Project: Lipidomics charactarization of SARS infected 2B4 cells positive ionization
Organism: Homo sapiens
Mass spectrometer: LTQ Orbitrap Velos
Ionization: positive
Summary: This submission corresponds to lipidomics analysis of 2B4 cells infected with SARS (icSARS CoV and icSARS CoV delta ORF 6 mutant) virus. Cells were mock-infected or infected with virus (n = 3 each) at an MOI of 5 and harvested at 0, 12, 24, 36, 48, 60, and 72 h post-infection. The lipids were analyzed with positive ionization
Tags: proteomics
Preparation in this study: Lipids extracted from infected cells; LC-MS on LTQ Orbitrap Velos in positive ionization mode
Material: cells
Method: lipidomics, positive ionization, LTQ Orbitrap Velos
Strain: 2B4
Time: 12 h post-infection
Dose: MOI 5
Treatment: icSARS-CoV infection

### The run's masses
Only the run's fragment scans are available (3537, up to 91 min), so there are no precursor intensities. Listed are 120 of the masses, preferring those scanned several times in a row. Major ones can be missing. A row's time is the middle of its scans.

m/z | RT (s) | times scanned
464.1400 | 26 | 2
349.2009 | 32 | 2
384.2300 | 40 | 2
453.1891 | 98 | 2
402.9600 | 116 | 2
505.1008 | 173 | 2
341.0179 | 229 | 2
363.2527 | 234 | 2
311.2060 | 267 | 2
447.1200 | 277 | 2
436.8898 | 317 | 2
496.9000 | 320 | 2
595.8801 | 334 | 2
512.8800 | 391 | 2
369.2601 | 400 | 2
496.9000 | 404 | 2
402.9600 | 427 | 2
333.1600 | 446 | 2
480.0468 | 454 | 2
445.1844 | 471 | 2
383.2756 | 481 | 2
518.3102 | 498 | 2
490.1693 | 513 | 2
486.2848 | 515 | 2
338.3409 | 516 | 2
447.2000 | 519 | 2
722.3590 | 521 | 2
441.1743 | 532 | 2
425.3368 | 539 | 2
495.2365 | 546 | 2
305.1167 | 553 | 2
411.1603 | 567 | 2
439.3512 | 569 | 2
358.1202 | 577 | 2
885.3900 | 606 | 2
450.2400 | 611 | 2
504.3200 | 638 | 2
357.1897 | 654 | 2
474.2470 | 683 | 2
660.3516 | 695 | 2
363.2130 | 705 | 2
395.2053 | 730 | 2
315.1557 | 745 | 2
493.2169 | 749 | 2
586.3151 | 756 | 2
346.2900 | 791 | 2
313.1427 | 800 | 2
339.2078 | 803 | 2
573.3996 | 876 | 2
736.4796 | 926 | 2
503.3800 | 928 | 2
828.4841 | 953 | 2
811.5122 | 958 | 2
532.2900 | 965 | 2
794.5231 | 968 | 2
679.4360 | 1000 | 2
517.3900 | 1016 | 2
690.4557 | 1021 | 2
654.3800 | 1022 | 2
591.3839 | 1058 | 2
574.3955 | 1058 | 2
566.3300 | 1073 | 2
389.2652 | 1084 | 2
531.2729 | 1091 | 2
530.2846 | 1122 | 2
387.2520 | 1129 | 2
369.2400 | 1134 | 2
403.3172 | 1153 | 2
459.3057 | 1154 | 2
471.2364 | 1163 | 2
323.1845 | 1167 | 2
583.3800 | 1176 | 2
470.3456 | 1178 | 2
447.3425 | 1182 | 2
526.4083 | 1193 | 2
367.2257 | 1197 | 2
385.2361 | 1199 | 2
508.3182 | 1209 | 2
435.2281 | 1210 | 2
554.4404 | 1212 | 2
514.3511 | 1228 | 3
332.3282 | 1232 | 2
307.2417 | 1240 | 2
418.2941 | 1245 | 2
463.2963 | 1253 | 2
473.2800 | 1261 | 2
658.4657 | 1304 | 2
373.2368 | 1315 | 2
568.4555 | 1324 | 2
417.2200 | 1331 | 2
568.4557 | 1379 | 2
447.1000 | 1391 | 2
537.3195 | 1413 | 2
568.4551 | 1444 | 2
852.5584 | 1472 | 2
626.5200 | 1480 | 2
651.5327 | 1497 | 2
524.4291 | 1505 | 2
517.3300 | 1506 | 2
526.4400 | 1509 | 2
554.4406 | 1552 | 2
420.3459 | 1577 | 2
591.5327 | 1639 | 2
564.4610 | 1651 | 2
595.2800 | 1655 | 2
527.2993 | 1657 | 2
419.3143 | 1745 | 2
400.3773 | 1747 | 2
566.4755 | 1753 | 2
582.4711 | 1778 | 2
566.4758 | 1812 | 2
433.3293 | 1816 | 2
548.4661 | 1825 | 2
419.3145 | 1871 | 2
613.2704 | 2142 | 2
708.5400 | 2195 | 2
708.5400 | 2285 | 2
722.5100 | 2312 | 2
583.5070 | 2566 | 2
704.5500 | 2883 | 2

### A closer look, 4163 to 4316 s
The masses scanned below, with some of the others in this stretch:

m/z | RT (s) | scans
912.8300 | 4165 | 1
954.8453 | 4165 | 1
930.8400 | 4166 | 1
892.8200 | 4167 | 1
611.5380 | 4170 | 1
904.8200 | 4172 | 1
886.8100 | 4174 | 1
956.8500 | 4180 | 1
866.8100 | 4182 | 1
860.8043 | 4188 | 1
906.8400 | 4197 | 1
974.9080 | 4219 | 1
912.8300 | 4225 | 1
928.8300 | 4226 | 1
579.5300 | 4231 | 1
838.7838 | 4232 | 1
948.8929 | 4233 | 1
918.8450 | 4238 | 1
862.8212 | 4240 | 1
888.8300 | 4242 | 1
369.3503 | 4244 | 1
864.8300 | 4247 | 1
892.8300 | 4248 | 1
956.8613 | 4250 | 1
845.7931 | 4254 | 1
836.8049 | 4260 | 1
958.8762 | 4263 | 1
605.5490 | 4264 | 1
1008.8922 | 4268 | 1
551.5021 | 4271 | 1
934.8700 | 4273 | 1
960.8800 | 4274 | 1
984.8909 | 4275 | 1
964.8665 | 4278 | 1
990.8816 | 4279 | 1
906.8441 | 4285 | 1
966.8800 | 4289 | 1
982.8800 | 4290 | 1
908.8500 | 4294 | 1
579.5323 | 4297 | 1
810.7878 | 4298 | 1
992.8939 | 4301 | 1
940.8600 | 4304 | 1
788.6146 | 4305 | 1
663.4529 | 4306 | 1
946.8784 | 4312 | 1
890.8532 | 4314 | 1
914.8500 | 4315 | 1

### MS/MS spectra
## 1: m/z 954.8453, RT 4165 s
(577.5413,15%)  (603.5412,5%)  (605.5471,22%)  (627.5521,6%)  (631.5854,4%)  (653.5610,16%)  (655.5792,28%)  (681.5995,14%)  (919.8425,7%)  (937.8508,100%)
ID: Composition C61H112NO6+; not identified further. Estimated probability 1.00.
Annotated peaks: 605.5471 C39H73O4+ | 627.5521 C38H75O6+ | 681.5995 C42H81O6+ | 937.8508 C61H111NO5+•

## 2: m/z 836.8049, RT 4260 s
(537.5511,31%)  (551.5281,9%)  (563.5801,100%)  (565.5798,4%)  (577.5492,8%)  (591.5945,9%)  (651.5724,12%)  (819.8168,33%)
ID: Tentative composition C53H106NO5+. This scan alone may not settle the call.

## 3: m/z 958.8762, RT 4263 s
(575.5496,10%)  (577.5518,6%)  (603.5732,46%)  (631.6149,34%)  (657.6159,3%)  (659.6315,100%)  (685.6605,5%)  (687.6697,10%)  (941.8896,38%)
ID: Tentative composition C61H116NO6+.
Annotated peaks: 577.5518 C38H73O3+ | 603.5732 C40H75O3+ | 659.6315 C44H83O3+

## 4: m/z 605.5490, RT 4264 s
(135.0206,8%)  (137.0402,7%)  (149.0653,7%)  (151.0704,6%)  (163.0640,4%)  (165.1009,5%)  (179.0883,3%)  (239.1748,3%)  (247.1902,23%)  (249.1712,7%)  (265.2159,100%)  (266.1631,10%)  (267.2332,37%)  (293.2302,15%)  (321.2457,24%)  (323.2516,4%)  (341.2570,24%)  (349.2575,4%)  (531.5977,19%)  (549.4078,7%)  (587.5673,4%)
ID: C39H73O4+; most likely C39H74O5 as [M+H-H2O]+. No structure assigned. Estimated probability 0.86. Class: Glycerolipids. This scan alone may not settle the call.
Annotated peaks: 247.1902 C13H27O4+ | 265.2159 C17H29O2+ | 267.2332 C17H31O2+

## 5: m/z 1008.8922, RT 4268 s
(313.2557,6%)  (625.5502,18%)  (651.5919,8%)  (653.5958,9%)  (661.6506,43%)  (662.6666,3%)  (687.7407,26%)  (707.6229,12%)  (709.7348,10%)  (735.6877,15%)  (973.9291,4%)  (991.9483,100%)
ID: Tentative composition C65H118NO6+. Estimated probability 0.81.
Annotated peaks: 625.5502 C42H73O3+ | 651.5919 C41H79O5+ | 661.6506 C44H85O3+ | 687.7407 C48H95O+ | 707.6229 C47H81NO3+•

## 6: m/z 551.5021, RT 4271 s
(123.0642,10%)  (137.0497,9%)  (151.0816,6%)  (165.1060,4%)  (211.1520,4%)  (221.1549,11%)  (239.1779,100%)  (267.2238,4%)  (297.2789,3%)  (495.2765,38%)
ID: Composition C35H67O4+; not identified further. This scan alone may not settle the call. Estimated probability 0.97.
Annotated peaks: 123.0642 C4H11O4+ | 239.1779 C18H23+

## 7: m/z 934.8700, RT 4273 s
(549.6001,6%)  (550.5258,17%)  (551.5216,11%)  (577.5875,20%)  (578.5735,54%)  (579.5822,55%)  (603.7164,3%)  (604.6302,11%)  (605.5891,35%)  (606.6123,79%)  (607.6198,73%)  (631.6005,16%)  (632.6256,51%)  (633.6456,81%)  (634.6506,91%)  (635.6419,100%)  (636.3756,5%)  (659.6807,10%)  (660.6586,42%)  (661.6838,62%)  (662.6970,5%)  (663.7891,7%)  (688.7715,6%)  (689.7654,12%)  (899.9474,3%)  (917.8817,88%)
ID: Tentative composition C59H116NO6+. This scan alone may not settle the call.

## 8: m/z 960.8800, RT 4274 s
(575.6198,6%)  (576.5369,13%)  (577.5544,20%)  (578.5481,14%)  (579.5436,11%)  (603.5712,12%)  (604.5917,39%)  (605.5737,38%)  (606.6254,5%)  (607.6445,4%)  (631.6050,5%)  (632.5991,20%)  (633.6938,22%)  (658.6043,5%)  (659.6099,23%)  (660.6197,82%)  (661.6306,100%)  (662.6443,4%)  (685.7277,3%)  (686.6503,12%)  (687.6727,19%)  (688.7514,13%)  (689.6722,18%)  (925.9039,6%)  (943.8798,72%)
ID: Composition C61H116NO6+; not identified further. The selected precursor is its M+2 isotope peak.

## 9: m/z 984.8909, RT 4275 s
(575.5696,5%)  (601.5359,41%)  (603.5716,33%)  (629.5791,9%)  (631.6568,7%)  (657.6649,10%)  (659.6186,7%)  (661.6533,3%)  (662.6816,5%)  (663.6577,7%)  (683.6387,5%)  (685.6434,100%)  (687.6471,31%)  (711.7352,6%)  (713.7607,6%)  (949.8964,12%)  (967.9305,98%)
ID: Tentative composition C63H118NO6+.
Annotated peaks: 601.5359 C36H73O6+ | 603.5716 C40H75O3+ | 659.6186 C40H83O6+ | 662.6816 C44H88NO2+ | 685.6434 C46H85O3+ | 711.7352 C50H95O+

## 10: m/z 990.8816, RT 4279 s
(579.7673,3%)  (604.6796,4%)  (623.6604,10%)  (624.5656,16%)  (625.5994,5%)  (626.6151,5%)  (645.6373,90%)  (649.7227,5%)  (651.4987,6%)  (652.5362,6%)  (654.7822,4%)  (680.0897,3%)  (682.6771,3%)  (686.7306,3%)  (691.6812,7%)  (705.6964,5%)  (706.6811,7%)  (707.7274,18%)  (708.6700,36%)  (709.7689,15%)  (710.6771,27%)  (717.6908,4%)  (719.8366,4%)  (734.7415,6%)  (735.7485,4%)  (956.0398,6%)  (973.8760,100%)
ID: Tentative composition C65H116NO5+. Estimated probability 0.57.
Annotated peaks: 649.7227 C45H93O+ | 651.4987 C42H67O5+ | 707.7274 C47H95O3+ | 734.7415 C48H96NO3+ | 973.8760 C65H115NO4+•

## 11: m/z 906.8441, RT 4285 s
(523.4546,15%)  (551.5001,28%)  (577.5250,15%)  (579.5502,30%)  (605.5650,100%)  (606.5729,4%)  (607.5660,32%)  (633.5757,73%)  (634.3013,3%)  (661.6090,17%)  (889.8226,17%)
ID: triacylglycerol; TG 54:1; C57H108O6; [M+NH4]+.
Annotated peaks: 551.5001 C35H67O4+ | 607.5660 C39H75O4+ | 661.6090 C43H81O4+ | 889.8226 C57H109O6+ loss of NH3

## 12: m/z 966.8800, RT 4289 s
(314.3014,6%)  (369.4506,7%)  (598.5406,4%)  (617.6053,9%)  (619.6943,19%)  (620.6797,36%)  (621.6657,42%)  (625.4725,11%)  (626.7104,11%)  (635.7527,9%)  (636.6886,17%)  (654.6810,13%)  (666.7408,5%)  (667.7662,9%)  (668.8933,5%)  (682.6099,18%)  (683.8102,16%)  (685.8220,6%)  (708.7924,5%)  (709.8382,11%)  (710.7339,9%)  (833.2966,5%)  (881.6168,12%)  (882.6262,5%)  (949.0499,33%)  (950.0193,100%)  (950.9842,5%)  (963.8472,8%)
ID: Tentative composition C63H116NO5+. Another ion of the same compound would help confirm this.

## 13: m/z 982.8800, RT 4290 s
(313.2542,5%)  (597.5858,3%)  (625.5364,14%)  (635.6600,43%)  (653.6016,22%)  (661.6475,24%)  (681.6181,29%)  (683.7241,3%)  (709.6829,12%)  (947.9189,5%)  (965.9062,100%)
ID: Composition C63H116NO6+; not identified further. Estimated probability 1.00. Class: Glycerolipids.
Annotated peaks: 313.2542 C22H33O+ | 625.5364 C38H73O6+ | 661.6475 C44H85O3+ | 681.6181 C46H81O3+ | 709.6829 C49H89O2+

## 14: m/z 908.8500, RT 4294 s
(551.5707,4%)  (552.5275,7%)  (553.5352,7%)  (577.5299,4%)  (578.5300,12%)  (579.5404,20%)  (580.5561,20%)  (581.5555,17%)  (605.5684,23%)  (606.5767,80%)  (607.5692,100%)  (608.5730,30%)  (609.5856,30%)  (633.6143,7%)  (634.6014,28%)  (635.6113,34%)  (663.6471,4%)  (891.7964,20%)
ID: Tentative composition C57H112NO6+. The selected precursor is its M+2 isotope peak.

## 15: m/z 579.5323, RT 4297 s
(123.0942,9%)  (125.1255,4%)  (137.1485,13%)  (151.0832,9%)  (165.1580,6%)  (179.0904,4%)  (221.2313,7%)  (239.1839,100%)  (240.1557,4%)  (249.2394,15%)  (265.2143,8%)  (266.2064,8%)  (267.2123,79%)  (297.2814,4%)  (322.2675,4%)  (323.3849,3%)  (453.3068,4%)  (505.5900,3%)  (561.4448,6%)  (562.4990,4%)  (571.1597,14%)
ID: Composition C37H71O4+; not identified further. This scan alone may not settle the call.

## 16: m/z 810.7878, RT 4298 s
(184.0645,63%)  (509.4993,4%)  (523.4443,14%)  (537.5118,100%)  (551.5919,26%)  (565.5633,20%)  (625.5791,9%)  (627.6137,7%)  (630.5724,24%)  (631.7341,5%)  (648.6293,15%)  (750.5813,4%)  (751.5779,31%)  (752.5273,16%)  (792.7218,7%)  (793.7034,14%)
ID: Tentative composition C51H104NO5+. Some main peaks are unassigned, so the spectrum may be mixed.

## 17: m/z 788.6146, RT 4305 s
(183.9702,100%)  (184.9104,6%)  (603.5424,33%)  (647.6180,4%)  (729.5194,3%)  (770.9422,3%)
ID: Tentative composition C44H87NO8P+. Some main peaks are unassigned, so the spectrum may be mixed.

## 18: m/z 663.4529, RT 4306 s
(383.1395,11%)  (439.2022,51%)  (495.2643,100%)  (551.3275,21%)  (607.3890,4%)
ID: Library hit: Tris(2,4-di-tert-butylphenyl)phosphate; C42H63O4P; [M+H]+; c1cc(OP(=O)(Oc2ccc(C(C)(C)C)cc2C(C)(C)C)Oc2ccc(C(C)(C)C)cc2C(C)(C)C)c(C(C)(C)C)cc1C(C)(C)C.
Annotated peaks: 383.1395 C22H24O4P+ | 439.2022 C26H32O4P+ | 495.2643 C30H40O4P+ | 551.3275 C34H48O4P+ | 607.3890 C38H56O4P+ loss of C4H8

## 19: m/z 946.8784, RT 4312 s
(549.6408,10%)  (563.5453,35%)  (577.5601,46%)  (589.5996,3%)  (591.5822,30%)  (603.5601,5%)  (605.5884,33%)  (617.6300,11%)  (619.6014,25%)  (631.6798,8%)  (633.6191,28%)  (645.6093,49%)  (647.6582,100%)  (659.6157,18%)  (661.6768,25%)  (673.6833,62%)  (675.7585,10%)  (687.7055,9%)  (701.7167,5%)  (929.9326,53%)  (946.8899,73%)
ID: Tentative composition C60H116NO6+. Estimated probability 0.88.
Annotated peaks: 605.5884 C40H77O3+ | 619.6014 C41H79O3+ | 633.6191 C42H81O3+ | 659.6157 C40H83O6+ | 673.6833 C46H89O2+ | 701.7167 C48H93O2+

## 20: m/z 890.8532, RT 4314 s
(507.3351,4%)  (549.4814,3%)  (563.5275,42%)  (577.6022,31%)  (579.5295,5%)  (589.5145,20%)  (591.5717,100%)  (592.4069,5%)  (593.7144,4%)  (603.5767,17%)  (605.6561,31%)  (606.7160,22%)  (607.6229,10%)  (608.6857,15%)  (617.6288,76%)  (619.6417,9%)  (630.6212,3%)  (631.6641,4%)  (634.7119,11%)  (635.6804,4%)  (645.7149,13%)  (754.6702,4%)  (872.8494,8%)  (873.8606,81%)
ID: Tentative composition C57H112NO5+.

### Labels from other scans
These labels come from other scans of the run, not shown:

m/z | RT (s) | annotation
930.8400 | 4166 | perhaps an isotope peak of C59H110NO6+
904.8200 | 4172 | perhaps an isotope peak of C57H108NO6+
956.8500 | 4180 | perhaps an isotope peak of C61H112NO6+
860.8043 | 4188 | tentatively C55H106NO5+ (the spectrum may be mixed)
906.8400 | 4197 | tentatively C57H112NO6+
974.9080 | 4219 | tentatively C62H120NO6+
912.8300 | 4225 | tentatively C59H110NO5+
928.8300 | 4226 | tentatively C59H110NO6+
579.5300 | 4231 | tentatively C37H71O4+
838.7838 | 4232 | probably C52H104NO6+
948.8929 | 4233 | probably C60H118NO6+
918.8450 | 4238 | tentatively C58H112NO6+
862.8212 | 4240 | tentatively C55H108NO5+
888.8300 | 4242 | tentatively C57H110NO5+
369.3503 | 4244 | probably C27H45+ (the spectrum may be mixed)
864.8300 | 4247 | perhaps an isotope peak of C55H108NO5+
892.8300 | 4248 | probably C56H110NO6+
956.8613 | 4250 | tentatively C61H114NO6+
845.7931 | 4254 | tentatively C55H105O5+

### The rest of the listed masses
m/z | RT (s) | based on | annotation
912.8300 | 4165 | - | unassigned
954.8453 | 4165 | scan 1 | C61H112NO6+
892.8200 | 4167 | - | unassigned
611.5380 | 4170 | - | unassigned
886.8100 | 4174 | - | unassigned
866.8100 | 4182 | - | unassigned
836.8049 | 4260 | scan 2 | tentatively C53H106NO5+
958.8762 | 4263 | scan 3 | tentatively C61H116NO6+
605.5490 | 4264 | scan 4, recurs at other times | probably C39H74O5 [M+H-H2O]+ (perhaps background, or a peak's tail)
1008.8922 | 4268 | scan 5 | tentatively C65H118NO6+
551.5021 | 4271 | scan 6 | probably C35H67O4+
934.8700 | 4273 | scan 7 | tentatively C59H116NO6+
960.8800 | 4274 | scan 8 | perhaps an isotope peak of C61H116NO6+
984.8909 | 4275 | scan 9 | tentatively C63H118NO6+
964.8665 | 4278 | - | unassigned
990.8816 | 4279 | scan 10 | tentatively C65H116NO5+
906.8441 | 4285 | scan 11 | TG 54:1, C57H108O6 [M+NH4]+
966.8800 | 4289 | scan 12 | tentatively C63H116NO5+
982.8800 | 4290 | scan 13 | C63H116NO6+
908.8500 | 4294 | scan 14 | perhaps an isotope peak of C57H112NO6+
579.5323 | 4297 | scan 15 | probably C37H71O4+
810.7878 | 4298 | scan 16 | tentatively C51H104NO5+ (the spectrum may be mixed)
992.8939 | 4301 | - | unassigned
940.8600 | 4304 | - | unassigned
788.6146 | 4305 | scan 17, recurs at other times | tentatively C44H87NO8P+ (the spectrum may be mixed) (perhaps background, or a peak's tail)
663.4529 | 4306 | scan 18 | putatively Tris(2,4-di-tert-butylphenyl)phosphate, C42H63O4P [M+H]+, usually a lab contaminant
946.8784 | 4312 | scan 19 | tentatively C60H116NO6+
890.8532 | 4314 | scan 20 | tentatively C57H112NO5+
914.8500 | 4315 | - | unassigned